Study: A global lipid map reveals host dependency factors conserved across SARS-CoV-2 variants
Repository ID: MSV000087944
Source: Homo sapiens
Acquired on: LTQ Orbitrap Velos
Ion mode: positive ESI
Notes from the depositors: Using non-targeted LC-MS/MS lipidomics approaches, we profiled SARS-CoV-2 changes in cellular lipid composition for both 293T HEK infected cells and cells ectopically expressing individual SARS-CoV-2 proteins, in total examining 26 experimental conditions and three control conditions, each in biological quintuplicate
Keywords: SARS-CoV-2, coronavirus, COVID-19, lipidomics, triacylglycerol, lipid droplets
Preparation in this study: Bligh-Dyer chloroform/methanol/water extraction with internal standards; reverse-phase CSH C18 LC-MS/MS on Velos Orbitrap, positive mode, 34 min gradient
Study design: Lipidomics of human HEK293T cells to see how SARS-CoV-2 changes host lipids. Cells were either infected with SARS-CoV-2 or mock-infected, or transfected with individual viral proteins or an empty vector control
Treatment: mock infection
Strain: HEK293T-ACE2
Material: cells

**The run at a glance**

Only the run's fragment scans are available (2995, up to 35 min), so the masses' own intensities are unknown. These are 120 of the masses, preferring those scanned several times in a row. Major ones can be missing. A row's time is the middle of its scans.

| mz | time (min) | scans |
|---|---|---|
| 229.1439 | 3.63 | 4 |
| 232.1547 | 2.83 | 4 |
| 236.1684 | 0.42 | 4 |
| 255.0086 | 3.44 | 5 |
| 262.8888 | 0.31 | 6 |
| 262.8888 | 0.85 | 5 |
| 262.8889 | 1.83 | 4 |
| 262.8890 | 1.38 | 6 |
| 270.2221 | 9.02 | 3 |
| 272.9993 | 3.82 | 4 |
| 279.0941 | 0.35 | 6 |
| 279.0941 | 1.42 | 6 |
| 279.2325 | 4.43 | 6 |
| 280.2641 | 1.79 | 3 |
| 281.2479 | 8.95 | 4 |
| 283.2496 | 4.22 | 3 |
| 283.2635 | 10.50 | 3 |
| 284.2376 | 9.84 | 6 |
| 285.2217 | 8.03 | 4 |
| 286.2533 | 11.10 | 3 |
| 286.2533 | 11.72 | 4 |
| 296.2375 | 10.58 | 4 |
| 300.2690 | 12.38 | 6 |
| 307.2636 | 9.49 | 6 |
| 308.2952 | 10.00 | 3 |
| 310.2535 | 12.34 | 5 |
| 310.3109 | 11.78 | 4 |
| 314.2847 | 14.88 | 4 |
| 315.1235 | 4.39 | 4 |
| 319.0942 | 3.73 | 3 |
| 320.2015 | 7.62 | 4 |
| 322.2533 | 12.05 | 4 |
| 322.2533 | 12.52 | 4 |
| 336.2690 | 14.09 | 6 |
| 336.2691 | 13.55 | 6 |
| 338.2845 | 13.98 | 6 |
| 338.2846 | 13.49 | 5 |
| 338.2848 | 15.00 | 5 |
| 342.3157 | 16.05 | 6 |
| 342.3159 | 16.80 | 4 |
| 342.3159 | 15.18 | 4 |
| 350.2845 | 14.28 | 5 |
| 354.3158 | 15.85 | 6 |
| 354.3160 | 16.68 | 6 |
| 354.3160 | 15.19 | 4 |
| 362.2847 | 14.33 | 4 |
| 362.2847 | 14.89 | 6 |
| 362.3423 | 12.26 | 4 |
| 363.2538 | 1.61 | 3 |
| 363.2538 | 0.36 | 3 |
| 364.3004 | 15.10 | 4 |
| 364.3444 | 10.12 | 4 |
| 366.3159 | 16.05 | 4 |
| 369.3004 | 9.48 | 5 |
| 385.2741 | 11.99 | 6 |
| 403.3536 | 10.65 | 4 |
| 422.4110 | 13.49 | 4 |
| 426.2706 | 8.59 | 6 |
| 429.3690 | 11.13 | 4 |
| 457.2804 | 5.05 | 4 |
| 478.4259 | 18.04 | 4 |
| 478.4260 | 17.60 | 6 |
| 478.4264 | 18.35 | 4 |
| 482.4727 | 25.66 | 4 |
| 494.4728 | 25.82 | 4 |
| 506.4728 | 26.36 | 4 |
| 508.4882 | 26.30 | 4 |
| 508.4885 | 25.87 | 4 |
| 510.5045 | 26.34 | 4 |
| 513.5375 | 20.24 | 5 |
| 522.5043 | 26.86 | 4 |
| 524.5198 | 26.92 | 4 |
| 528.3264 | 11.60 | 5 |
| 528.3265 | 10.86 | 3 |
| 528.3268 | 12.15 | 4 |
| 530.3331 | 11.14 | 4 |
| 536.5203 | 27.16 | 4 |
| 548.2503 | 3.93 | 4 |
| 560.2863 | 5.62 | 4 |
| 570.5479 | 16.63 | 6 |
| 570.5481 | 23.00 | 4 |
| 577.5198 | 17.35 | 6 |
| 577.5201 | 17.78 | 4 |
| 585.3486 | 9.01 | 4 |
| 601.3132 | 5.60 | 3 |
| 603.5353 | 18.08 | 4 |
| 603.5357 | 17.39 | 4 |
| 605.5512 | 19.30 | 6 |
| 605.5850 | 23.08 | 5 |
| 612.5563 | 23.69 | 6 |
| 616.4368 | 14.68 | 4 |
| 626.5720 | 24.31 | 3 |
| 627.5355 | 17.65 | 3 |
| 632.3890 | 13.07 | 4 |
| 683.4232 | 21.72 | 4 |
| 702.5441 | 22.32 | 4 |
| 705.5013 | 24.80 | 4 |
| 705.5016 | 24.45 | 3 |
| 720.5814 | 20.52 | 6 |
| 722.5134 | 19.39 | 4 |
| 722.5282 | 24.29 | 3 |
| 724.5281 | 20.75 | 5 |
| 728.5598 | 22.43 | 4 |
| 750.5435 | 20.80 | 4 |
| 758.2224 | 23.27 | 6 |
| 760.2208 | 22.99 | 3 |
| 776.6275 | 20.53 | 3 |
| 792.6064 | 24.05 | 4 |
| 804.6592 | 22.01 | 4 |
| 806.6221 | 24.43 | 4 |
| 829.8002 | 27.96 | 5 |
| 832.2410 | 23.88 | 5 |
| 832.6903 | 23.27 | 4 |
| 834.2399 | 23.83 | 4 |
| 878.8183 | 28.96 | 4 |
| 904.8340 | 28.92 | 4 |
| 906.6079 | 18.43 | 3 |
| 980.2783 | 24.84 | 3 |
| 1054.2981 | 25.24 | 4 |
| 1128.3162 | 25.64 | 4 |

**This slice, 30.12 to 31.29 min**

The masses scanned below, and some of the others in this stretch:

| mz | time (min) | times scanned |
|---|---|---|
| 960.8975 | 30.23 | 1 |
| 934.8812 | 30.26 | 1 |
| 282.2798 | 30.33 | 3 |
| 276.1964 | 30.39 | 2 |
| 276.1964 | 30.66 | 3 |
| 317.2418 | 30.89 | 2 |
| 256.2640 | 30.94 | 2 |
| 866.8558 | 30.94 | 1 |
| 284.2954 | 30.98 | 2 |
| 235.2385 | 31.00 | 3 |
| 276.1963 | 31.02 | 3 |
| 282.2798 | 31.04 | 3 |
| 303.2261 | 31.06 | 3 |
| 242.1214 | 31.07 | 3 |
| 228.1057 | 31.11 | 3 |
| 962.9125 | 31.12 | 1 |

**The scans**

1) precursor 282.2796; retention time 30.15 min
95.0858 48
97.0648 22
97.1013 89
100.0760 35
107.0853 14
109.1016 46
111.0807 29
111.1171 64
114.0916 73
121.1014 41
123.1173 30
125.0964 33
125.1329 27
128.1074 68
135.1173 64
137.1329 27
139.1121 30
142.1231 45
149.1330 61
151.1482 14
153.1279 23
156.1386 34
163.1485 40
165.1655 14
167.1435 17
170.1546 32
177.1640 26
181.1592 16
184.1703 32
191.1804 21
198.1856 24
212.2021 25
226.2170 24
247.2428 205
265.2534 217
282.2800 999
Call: FA 18:1 amide, C18H35NO, [M+H]+ (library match). Double-bond position and branching are not determined.
Assigned peaks:
  95.0858 = C7H11+
  97.0648 = C6H9O+
  97.1013 = C7H13+
  100.0760 = C5H10NO+
  107.0853 = C8H11+
  109.1016 = C8H13+
  111.0807 = C7H11O+
  111.1171 = C8H15+
  114.0916 = C6H12NO+
  121.1014 = C9H13+
  123.1173 = C9H15+
  125.0964 = C8H13O+
  125.1329 = C9H17+
  128.1074 = C7H14NO+
  135.1173 = C10H15+
  137.1329 = C10H17+
  139.1121 = C9H15O+
  142.1231 = C8H16NO+
  149.1330 = C11H17+
  151.1482 = C11H19+
  153.1279 = C10H17O+
  156.1386 = C9H18NO+
  167.1435 = C11H19O+
  170.1546 = C10H20NO+
  181.1592 = C12H21O+
  184.1703 = C11H22NO+
  198.1856 = C12H24NO+
  212.2021 = C13H26NO+
  226.2170 = C14H28NO+
  247.2428 = C18H31+
  265.2534 = C18H33O+
  282.2800 = C18H36NO+ precursor

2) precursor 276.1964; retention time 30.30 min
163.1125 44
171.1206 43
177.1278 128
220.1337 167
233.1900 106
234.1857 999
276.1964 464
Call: Composition C17H26NO2+; not identified further. Confidence 0.99.
Assigned peaks:
  163.1125 = C11H15O+
  177.1278 = C12H17O+
  220.1337 = C13H18NO2+
  233.1900 = C16H25O+
  234.1857 = C15H24NO+
  276.1964 = C17H26NO2+ precursor

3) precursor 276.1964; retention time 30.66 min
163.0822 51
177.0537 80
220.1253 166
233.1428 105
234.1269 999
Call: Composition C17H26NO2+; not identified further. This scan alone may not settle the call. Some main peaks are unassigned, so the spectrum may be mixed.

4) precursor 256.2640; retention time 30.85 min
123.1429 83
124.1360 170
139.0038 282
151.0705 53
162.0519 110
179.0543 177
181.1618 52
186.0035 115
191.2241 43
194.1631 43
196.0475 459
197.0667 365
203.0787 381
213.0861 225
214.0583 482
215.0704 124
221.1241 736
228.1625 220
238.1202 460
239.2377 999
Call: Composition C16H34NO+; not identified further. Some main peaks are unassigned, so the spectrum may be mixed.

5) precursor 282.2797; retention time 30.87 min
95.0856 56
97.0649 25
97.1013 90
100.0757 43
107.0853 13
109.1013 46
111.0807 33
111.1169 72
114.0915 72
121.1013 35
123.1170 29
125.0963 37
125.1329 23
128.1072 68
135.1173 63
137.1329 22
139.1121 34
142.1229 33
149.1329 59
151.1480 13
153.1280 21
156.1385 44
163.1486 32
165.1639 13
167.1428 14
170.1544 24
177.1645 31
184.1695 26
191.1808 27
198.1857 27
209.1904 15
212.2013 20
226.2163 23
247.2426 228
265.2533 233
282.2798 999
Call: Tentatively the lipid FA 18:1 amide (C18H35NO, [M+H]+). Confidence 0.61.
Assigned peaks:
  95.0856 = C7H11+
  97.0649 = C6H9O+
  97.1013 = C7H13+
  100.0757 = C5H10NO+
  107.0853 = C8H11+
  109.1013 = C8H13+
  111.0807 = C7H11O+
  111.1169 = C8H15+
  114.0915 = C6H12NO+
  121.1013 = C9H13+
  123.1170 = C9H15+
  125.0963 = C8H13O+
  125.1329 = C9H17+
  128.1072 = C7H14NO+
  135.1173 = C10H15+
  137.1329 = C10H17+
  139.1121 = C9H15O+
  142.1229 = C8H16NO+
  149.1329 = C11H17+
  151.1480 = C11H19+
  153.1280 = C10H17O+
  156.1385 = C9H18NO+
  165.1639 = C12H21+
  167.1428 = C11H19O+
  170.1544 = C10H20NO+
  184.1695 = C11H22NO+
  198.1857 = C12H24NO+
  209.1904 = C14H25O+
  212.2013 = C13H26NO+
  226.2163 = C14H28NO+
  247.2426 = C18H31+
  265.2533 = C18H33O+
  282.2798 = C18H36NO+ precursor

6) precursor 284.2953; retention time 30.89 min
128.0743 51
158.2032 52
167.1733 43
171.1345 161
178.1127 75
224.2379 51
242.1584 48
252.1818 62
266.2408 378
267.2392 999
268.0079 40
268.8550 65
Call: Ion formula probably C18H38NO+. Some main peaks are unassigned, so the spectrum may be mixed.

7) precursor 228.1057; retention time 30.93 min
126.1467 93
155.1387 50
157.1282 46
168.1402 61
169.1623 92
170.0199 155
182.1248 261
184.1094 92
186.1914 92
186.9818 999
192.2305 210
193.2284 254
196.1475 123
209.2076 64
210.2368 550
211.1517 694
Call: Ion formula probably C11H18NO2S+. This scan alone may not settle the call. Some main peaks are unassigned, so the spectrum may be mixed.

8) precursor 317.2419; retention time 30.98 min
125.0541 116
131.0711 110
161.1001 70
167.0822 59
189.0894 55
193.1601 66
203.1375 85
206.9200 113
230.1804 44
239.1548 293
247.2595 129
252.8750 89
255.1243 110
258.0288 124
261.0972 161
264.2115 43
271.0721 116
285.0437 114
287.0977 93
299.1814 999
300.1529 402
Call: Unassigned.

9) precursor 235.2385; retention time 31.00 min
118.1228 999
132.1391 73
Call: Ion formula probably C12H31N2O2+. Confidence 0.71.
Assigned peaks:
  118.1228 = C6H16NO+
  132.1391 = C7H18NO+

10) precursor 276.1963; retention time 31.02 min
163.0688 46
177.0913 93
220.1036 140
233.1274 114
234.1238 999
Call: Ion formula probably C17H26NO2+. This scan alone may not settle the call. Some main peaks are unassigned, so the spectrum may be mixed.

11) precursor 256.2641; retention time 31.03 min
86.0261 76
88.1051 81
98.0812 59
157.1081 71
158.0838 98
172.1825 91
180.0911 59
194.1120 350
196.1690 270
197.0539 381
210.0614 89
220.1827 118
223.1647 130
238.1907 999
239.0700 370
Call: Composition C16H34NO+; not identified further. This scan alone may not settle the call. Some main peaks are unassigned, so the spectrum may be mixed.

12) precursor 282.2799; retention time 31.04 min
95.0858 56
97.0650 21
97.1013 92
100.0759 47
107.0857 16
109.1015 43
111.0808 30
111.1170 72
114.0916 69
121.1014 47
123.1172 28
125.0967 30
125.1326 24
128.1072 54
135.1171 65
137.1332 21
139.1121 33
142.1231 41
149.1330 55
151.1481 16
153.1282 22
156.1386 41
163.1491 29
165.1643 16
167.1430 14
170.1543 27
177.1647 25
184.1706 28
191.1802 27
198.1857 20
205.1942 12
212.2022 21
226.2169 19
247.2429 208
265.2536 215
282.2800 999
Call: Tentatively the lipid FA 18:1 amide (C18H35NO, [M+H]+). Confidence 0.61.
Assigned peaks:
  95.0858 = C7H11+
  97.0650 = C6H9O+
  97.1013 = C7H13+
  100.0759 = C5H10NO+
  107.0857 = C8H11+
  109.1015 = C8H13+
  111.0808 = C7H11O+
  111.1170 = C8H15+
  114.0916 = C6H12NO+
  121.1014 = C9H13+
  123.1172 = C9H15+
  125.0967 = C8H13O+
  125.1326 = C9H17+
  128.1072 = C7H14NO+
  135.1171 = C10H15+
  137.1332 = C10H17+
  139.1121 = C9H15O+
  142.1231 = C8H16NO+
  149.1330 = C11H17+
  151.1481 = C11H19+
  153.1282 = C10H17O+
  156.1386 = C9H18NO+
  165.1643 = C12H21+
  167.1430 = C11H19O+
  170.1543 = C10H20NO+
  184.1706 = C11H22NO+
  198.1857 = C12H24NO+
  212.2022 = C13H26NO+
  226.2169 = C14H28NO+
  247.2429 = C18H31+
  265.2536 = C18H33O+
  282.2800 = C18H36NO+ precursor

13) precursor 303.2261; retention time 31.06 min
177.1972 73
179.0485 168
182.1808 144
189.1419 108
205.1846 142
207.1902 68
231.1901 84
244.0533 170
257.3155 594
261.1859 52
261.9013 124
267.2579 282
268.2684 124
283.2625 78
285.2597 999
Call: Ion formula probably C13H32N2NaO4+. This ion alone may not settle the call. Some main peaks are unassigned, so the spectrum may be mixed.

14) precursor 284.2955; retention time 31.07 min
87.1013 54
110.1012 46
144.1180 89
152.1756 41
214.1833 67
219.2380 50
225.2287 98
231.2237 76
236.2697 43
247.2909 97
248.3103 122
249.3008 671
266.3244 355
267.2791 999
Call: Ion formula probably C18H38NO+. Some main peaks are unassigned, so the spectrum may be mixed.

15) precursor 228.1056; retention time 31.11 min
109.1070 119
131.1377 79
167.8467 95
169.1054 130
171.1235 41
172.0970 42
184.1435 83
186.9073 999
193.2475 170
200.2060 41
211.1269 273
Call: Ion formula probably C11H18NO2S+. This scan alone may not settle the call. Some main peaks are unassigned, so the spectrum may be mixed.

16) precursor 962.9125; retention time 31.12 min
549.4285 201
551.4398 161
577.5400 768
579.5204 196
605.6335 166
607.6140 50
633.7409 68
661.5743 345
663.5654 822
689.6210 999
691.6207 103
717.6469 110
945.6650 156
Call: Ion formula probably C61H120NO6+. Some main peaks are unassigned, so the spectrum may be mixed.

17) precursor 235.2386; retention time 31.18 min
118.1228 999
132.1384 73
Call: Ion formula probably C12H31N2O2+. Confidence 0.71.
Assigned peaks:
  118.1228 = C6H16NO+
  132.1384 = C7H18NO+

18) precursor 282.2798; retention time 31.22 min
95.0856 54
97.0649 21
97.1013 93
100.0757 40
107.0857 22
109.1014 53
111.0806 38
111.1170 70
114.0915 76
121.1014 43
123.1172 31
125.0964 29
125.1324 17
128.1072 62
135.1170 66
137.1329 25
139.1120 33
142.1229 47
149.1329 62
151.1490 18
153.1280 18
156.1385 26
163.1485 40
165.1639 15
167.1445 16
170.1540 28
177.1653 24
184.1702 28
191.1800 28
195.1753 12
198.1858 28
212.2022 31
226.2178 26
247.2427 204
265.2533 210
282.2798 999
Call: Tentatively the lipid FA 18:1 amide (C18H35NO, [M+H]+). Confidence 0.61.
Assigned peaks:
  95.0856 = C7H11+
  97.0649 = C6H9O+
  97.1013 = C7H13+
  100.0757 = C5H10NO+
  107.0857 = C8H11+
  109.1014 = C8H13+
  111.0806 = C7H11O+
  111.1170 = C8H15+
  114.0915 = C6H12NO+
  121.1014 = C9H13+
  123.1172 = C9H15+
  125.0964 = C8H13O+
  125.1324 = C9H17+
  128.1072 = C7H14NO+
  135.1170 = C10H15+
  137.1329 = C10H17+
  139.1120 = C9H15O+
  142.1229 = C8H16NO+
  149.1329 = C11H17+
  151.1490 = C11H19+
  153.1280 = C10H17O+
  156.1385 = C9H18NO+
  165.1639 = C12H21+
  170.1540 = C10H20NO+
  184.1702 = C11H22NO+
  195.1753 = C13H23O+
  198.1858 = C12H24NO+
  212.2022 = C13H26NO+
  226.2178 = C14H28NO+
  247.2427 = C18H31+
  265.2533 = C18H33O+
  282.2798 = C18H36NO+ precursor

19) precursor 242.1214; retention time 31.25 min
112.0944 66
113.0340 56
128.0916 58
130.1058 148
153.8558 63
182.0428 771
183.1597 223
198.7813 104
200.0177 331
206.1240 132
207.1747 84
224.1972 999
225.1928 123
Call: Ion formula probably C12H20NO2S+. This scan alone may not settle the call. Some main peaks are unassigned, so the spectrum may be mixed.

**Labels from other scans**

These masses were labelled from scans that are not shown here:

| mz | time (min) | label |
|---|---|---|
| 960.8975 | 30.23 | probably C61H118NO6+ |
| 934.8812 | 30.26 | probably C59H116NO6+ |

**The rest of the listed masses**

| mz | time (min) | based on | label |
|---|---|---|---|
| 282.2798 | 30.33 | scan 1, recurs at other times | putatively FA 18:1 amide, C18H35NO [M+H]+, usually a lab contaminant (perhaps background, or a peak's tail) |
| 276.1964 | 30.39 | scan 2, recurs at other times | C17H26NO2+ (perhaps background, or a peak's tail) |
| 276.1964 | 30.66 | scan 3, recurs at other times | probably C17H26NO2+ (the spectrum may be mixed) (perhaps background, or a peak's tail) |
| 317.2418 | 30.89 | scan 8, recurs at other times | unknown (perhaps background, or a peak's tail) |
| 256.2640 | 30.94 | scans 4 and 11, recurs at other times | probably C16H34NO+ (the spectrum may be mixed) (perhaps background, or a peak's tail) |
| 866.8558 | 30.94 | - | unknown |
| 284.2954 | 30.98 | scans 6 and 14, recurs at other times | tentatively C18H38NO+ (the spectrum may be mixed) (perhaps background, or a peak's tail) |
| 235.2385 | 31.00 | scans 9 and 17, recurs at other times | tentatively C12H31N2O2+ (perhaps background, or a peak's tail) |
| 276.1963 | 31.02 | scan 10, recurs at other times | tentatively C17H26NO2+ (the spectrum may be mixed) (perhaps background, or a peak's tail) |
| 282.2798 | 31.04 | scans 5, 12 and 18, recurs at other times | tentatively FA 18:1 amide, C18H35NO [M+H]+, usually a lab contaminant (perhaps background, or a peak's tail) |
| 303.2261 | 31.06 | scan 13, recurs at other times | tentatively C13H32N2NaO4+ (the spectrum may be mixed) (perhaps background, or a peak's tail) |
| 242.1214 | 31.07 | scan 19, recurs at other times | tentatively C12H20NO2S+ (the spectrum may be mixed) (perhaps background, or a peak's tail) |
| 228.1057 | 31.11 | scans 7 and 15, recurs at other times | tentatively C11H18NO2S+ (the spectrum may be mixed) (perhaps background, or a peak's tail) |
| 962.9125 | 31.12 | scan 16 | tentatively C61H120NO6+ (the spectrum may be mixed) |